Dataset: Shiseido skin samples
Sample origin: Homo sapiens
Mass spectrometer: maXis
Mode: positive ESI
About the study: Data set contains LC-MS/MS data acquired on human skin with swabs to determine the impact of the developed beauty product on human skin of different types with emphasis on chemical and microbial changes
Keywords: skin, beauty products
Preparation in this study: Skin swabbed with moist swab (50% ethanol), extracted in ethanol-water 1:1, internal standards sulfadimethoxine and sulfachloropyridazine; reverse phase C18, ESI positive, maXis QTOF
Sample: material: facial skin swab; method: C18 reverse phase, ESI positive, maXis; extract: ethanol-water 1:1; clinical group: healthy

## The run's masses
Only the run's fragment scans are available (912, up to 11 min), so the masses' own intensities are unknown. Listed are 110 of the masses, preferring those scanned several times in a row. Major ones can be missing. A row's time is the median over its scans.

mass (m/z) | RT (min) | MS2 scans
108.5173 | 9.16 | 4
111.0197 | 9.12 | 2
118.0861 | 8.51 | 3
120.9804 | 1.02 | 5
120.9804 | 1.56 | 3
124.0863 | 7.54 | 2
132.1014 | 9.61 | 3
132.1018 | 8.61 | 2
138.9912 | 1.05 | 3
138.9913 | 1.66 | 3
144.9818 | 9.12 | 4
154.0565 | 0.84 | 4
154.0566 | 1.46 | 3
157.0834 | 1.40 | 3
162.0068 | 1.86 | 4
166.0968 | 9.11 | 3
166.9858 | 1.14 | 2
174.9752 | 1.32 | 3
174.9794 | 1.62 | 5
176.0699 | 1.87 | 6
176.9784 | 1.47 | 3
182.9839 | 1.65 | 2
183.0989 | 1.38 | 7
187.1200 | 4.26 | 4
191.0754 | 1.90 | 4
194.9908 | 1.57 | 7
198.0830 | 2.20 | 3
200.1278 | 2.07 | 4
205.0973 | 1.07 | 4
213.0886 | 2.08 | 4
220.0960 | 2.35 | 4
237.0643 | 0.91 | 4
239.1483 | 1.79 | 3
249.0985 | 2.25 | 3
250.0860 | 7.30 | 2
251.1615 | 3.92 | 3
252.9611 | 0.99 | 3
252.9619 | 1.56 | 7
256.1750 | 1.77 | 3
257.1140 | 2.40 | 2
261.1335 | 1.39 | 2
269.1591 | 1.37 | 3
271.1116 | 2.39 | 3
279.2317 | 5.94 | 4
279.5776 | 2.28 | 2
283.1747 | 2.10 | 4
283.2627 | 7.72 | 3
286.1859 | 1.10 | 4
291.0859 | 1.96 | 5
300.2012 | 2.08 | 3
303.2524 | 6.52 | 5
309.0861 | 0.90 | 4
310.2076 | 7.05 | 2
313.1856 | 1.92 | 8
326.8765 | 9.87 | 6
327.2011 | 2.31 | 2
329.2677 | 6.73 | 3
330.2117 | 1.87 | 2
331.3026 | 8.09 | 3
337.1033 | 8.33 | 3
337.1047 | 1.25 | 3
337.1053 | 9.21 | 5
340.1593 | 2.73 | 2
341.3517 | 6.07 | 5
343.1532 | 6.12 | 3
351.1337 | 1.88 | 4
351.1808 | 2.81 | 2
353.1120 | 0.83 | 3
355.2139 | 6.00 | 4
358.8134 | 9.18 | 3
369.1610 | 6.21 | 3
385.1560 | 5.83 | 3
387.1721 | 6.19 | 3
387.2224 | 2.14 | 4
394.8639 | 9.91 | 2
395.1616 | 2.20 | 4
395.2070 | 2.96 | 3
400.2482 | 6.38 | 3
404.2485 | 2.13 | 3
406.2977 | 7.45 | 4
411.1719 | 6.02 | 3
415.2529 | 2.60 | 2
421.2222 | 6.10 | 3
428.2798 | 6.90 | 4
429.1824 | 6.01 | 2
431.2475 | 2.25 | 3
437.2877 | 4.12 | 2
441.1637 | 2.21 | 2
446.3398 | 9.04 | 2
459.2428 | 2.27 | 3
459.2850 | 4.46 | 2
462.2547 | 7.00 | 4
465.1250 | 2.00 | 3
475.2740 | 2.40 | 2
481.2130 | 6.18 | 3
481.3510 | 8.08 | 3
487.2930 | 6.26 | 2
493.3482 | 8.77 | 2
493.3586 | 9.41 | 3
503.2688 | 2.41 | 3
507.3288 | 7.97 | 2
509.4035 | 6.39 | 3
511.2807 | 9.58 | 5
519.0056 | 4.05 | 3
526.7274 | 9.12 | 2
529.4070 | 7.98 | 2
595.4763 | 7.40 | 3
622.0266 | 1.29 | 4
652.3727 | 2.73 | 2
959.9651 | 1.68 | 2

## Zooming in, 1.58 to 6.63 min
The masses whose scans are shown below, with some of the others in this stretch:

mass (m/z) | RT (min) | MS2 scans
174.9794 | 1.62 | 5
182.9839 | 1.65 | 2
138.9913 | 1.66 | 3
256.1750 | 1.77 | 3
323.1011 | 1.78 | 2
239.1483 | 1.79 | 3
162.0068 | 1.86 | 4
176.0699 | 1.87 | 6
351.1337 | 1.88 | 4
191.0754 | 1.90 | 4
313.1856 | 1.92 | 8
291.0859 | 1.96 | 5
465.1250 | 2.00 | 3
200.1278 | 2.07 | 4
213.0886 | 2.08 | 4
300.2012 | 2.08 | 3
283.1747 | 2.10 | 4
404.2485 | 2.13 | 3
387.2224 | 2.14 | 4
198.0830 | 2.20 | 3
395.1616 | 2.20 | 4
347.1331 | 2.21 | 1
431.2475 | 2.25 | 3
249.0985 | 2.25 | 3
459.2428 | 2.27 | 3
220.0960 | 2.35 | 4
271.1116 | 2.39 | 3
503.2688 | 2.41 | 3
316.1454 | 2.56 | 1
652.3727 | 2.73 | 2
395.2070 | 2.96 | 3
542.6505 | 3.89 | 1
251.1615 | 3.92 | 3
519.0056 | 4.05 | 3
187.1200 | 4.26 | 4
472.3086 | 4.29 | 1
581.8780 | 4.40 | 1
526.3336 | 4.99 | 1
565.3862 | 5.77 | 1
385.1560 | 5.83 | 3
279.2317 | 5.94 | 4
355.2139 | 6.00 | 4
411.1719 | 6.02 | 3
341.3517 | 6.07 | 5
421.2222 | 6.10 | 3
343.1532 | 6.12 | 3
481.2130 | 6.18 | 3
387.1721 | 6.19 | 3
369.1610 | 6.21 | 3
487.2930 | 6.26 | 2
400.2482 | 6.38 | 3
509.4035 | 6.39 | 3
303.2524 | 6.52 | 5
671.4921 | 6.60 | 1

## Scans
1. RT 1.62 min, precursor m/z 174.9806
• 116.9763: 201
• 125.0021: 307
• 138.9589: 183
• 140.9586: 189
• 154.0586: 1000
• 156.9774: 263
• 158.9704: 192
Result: Reads as inorganic or metal-containing ion. This scan alone may not settle the call. Estimated probability 0.74.

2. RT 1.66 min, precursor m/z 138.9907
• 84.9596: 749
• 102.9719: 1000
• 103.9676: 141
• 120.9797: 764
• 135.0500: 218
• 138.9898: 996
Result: Probably not a sample metabolite as such: calcium adduct ion, CaCH7O5+. Estimated probability 0.79.

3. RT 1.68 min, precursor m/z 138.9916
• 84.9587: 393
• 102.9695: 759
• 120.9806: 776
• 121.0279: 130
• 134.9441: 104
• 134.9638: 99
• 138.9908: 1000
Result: Probably not a sample metabolite as such: calcium adduct ion, CaCH7O5+. Estimated probability 0.79.

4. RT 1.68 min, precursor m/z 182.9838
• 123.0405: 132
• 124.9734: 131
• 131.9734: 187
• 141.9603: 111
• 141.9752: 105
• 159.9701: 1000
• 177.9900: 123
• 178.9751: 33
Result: Reads as inorganic or metal-containing ion. Estimated probability 0.80.

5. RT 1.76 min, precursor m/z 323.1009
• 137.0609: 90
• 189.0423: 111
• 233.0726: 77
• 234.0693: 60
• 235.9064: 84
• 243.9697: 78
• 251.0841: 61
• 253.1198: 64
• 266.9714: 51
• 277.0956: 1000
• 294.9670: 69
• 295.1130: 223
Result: Candidate ion formulas, none certain: C18H15N2O4+ 0.42. Precursor loses CH2O2 to 277.0956.

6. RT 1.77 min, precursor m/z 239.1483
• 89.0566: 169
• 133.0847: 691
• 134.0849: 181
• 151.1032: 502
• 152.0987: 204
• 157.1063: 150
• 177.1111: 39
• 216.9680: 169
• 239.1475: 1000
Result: The ion is C10H23O6+. This scan alone may not settle the call.

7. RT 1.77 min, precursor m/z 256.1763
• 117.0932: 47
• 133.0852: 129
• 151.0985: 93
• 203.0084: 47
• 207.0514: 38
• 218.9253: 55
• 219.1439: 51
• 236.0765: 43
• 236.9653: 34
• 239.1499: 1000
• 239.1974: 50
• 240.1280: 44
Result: Likely pentaethylene glycol, OCCOCCOCCOCCOCCO (C10H22O6, [M+NH4]+). This scan alone may not settle the call. Estimated probability 0.82.
Possible structures for C10H22O6 [M+NH4]+ (probability):
- pentaethylene glycol, OCCOCCOCCOCCOCCO (0.82)
- none of these (0.18)
Fragment ions:
- 239.1499: C10H23O6+ (NH3 lost)
- 133.0852: C6H13O3+ (*CCOCCOCCO)

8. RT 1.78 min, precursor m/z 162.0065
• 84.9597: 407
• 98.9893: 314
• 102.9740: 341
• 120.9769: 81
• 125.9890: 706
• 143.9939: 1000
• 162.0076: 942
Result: Reads as inorganic or metal-containing ion. Estimated probability 0.80.

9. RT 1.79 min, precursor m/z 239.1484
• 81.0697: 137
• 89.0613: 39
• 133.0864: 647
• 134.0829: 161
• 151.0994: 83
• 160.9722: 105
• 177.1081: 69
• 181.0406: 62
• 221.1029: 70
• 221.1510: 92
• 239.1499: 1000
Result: Elutes with scan 7, and the two masses fit one molecule, C10H22O6, as [M+NH4]+ there and [M+H]+ here. Likely pentaethylene glycol, OCCOCCOCCOCCOCCO (C10H22O6, [M+H]+). Estimated probability 0.86. Likely class: Organooxygen compounds. This scan alone may not settle the call.
Possible structures for C10H22O6 [M+H]+ (probability):
- pentaethylene glycol, OCCOCCOCCOCCOCCO (0.86)
- none of these (0.14)
Fragment ions:
- 239.1499: C10H23O6+ (precursor)
- 133.0864: C6H13O3+ (*CCOCCOCCO)
- 89.0613: C4H9O2+ (*CCOCCO)
- 81.0697: C6H9+

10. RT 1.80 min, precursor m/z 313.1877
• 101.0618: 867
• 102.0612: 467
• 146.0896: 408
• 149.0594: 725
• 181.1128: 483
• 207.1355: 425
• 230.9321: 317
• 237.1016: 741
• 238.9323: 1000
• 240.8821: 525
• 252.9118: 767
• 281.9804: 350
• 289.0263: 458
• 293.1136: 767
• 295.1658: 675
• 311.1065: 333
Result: The ion is C13H29O8+. This scan alone may not settle the call. Some main peaks are unassigned, so the spectrum may be mixed.

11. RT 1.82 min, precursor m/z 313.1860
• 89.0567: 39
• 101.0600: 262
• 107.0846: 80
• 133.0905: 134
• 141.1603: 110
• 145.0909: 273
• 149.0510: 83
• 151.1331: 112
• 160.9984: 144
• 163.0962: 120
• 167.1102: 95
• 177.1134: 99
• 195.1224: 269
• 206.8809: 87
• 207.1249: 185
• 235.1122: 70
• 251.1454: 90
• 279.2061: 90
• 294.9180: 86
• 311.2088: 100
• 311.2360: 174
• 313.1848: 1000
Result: Best ion formula, uncertain: C13H29O8+.

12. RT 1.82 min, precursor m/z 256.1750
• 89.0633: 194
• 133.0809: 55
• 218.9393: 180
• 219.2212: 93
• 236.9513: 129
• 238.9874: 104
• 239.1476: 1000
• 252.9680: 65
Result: Likely pentaethylene glycol, OCCOCCOCCOCCOCCO (C10H22O6, [M+NH4]+). This scan alone may not settle the call. Estimated probability 0.82.
Possible structures for C10H22O6 [M+NH4]+ (probability):
- pentaethylene glycol, OCCOCCOCCOCCOCCO (0.82)
- none of these (0.18)
Fragment ions:
- 239.1476: C10H23O6+ (NH3 lost)

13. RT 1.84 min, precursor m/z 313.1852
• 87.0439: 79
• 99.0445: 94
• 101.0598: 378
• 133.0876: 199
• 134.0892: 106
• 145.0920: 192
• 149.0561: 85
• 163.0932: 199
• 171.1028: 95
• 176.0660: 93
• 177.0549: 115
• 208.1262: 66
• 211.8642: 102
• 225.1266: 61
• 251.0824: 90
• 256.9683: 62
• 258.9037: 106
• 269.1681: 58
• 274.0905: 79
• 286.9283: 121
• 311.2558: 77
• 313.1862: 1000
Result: The ion is C13H29O8+. This scan alone may not settle the call.

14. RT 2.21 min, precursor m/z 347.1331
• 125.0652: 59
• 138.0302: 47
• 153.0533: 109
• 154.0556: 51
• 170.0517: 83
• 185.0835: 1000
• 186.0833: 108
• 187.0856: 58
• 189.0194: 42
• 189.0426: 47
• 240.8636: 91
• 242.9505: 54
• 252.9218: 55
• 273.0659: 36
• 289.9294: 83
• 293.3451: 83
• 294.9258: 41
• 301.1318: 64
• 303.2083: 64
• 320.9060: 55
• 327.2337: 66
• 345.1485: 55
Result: Ion C15H23O9+, likely [M+H]+ of C15H22O9; structure open. Some main peaks are unassigned, so the spectrum may be mixed.

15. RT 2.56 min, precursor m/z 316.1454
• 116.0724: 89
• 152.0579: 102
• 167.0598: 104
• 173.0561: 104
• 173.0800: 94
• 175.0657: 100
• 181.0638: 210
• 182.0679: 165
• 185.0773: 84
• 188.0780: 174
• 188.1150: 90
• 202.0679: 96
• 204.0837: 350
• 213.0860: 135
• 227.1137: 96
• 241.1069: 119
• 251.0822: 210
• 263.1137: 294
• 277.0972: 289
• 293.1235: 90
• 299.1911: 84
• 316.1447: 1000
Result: Low-mass fragments fit 116.0724 C5H10NO2+.

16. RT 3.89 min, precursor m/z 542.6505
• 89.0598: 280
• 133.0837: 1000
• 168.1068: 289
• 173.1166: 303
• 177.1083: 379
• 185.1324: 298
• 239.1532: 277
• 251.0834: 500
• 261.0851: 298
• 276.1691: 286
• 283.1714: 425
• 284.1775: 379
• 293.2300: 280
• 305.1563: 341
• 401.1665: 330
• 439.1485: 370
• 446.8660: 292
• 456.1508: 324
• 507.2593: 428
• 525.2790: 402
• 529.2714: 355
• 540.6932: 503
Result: Low-mass fragments fit 89.0598 C4H9O2+. Possible markers: 89.0598 (polyethylene glycol unit).

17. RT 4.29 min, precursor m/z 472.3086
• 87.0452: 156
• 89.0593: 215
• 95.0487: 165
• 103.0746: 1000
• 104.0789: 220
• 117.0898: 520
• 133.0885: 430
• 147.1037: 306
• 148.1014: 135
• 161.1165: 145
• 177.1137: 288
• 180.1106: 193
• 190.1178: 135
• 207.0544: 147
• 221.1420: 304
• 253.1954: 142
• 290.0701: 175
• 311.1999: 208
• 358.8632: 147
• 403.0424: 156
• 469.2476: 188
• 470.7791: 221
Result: Best ion formula, uncertain: C21H46NO10+. This spectrum alone may not be enough to confirm it. Estimated probability 0.79.
Fragment ions:
- 253.1954: C19H25+
- 177.1137: C8H17O4+
- 161.1165: C8H17O3+
- 117.0898: C6H13O2+
- 103.0746: C5H11O2+
- 95.0487: C6H7O+
- 89.0593: C4H9O2+
- 87.0452: C4H7O2+

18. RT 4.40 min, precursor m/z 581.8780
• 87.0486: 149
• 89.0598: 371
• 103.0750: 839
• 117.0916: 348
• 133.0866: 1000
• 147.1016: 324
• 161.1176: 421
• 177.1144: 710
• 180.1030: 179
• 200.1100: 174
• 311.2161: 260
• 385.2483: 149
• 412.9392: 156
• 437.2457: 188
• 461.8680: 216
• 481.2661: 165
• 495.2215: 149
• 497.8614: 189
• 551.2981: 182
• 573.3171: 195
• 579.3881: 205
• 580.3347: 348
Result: Low-mass fragments fit 89.0598 C4H9O2+. Possible markers: 89.0598 (polyethylene glycol unit).

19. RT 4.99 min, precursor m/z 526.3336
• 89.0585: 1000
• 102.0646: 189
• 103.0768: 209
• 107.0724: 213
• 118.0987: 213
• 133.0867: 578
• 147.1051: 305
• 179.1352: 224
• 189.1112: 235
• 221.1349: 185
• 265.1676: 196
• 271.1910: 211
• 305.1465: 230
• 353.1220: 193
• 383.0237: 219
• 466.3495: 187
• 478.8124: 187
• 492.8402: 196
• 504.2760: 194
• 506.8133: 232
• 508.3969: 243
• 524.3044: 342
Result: Low-mass fragments fit 118.0987 C4H12N3O+, 102.0646 C3H8N3O+, 89.0585 C4H9O2+. Possible markers: 89.0585 (polyethylene glycol unit).

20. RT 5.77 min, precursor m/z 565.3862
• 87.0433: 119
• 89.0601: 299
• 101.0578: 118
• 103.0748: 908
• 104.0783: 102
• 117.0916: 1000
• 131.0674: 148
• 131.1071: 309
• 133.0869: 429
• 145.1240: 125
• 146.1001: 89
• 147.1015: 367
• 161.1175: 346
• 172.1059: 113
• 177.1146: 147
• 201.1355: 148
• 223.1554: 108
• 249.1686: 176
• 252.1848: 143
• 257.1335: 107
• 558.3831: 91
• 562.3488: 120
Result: Low-mass fragments fit 145.1240 C8H17O2+, 89.0601 C4H9O2+, 87.0433 C4H7O2+. Possible markers: 89.0601 (polyethylene glycol unit).

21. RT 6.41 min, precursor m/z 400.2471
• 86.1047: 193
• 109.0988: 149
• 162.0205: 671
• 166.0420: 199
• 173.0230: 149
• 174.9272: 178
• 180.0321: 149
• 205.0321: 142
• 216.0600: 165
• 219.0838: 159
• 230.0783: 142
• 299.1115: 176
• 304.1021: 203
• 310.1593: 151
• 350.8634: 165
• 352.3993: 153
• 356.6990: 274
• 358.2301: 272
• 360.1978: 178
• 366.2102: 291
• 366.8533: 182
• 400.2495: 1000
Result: Best ion formula, uncertain: C19H39NNaO4S+. This scan alone may not settle the call.

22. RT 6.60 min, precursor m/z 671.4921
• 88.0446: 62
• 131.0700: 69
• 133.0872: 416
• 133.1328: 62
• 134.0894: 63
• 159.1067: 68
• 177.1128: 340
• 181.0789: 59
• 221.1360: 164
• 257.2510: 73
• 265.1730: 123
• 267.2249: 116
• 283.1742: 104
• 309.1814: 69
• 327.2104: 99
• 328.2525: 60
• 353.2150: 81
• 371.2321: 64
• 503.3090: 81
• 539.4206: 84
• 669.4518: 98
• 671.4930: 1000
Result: Low-mass fragments fit 133.1328 C6H17N2O+.

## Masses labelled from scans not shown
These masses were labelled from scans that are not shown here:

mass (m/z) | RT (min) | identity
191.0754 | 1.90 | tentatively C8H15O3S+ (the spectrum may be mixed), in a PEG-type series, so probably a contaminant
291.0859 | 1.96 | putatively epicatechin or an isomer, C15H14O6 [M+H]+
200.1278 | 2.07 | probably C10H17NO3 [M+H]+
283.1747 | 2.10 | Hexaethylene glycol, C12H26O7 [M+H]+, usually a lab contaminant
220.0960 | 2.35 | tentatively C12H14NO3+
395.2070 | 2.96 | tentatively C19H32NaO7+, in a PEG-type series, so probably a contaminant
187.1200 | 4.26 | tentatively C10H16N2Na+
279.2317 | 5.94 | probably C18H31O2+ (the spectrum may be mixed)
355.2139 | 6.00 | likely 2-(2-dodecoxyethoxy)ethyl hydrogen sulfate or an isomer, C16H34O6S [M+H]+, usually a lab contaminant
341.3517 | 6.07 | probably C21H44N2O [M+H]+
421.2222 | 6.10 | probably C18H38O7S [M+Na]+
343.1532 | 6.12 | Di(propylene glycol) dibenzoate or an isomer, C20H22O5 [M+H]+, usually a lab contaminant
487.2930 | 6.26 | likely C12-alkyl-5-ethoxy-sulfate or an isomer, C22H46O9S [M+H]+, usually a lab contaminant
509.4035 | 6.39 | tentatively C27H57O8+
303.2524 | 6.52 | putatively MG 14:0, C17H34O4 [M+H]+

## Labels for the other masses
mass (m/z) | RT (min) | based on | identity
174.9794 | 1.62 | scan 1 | probably an inorganic or metal-containing ion
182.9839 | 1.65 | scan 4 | probably an inorganic or metal-containing ion
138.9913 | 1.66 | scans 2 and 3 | probably a calcium adduct ion
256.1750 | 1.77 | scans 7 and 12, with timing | probably [M+NH4]+ of the molecule that gives 239.1483 (likely pentaethylene glycol), usually a lab contaminant
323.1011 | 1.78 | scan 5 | unknown
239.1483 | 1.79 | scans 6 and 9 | likely pentaethylene glycol, C10H22O6 [M+H]+, usually a lab contaminant
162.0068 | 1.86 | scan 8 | probably an inorganic or metal-containing ion
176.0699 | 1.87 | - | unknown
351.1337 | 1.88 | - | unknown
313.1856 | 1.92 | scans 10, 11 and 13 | probably C13H29O8+ (the spectrum may be mixed)
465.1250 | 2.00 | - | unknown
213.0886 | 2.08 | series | probably a PEG-type polymer or detergent, in a series 44.026 Da apart in neutral mass
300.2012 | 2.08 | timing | probably [M+NH4]+ of the molecule that gives 283.1747 (Hexaethylene glycol), usually a lab contaminant
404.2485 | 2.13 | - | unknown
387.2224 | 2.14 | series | probably a PEG-type polymer or detergent, in a series 44.026 Da apart in neutral mass
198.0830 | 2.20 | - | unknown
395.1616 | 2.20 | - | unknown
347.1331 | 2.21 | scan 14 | probably C15H22O9 [M+H]+ (the spectrum may be mixed)
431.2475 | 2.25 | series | probably a PEG-type polymer or detergent, in a series 44.026 Da apart in neutral mass
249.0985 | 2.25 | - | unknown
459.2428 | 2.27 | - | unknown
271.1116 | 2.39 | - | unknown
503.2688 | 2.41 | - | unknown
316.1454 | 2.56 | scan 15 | unknown
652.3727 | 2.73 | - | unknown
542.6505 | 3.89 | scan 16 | unknown
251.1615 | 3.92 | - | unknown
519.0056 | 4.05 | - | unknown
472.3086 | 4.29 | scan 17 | tentatively C21H46NO10+
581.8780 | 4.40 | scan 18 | unknown
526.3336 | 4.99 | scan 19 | unknown
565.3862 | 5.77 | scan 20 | unknown
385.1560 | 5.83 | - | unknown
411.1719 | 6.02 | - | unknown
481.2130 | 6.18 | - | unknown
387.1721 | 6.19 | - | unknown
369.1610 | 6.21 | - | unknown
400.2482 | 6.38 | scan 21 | tentatively C19H39NNaO4S+
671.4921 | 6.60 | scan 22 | unknown

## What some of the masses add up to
- At 1.79 min, 2 masses probably come from one molecule, likely pentaethylene glycol (C10H22O6), usually a lab contaminant: 239.1483 [M+H]+ and 256.1750 [M+NH4]+.
- At 2.10 min, 2 masses probably come from one molecule, Hexaethylene glycol (C12H26O7), usually a lab contaminant: 283.1747 [M+H]+ and 300.2012 [M+NH4]+.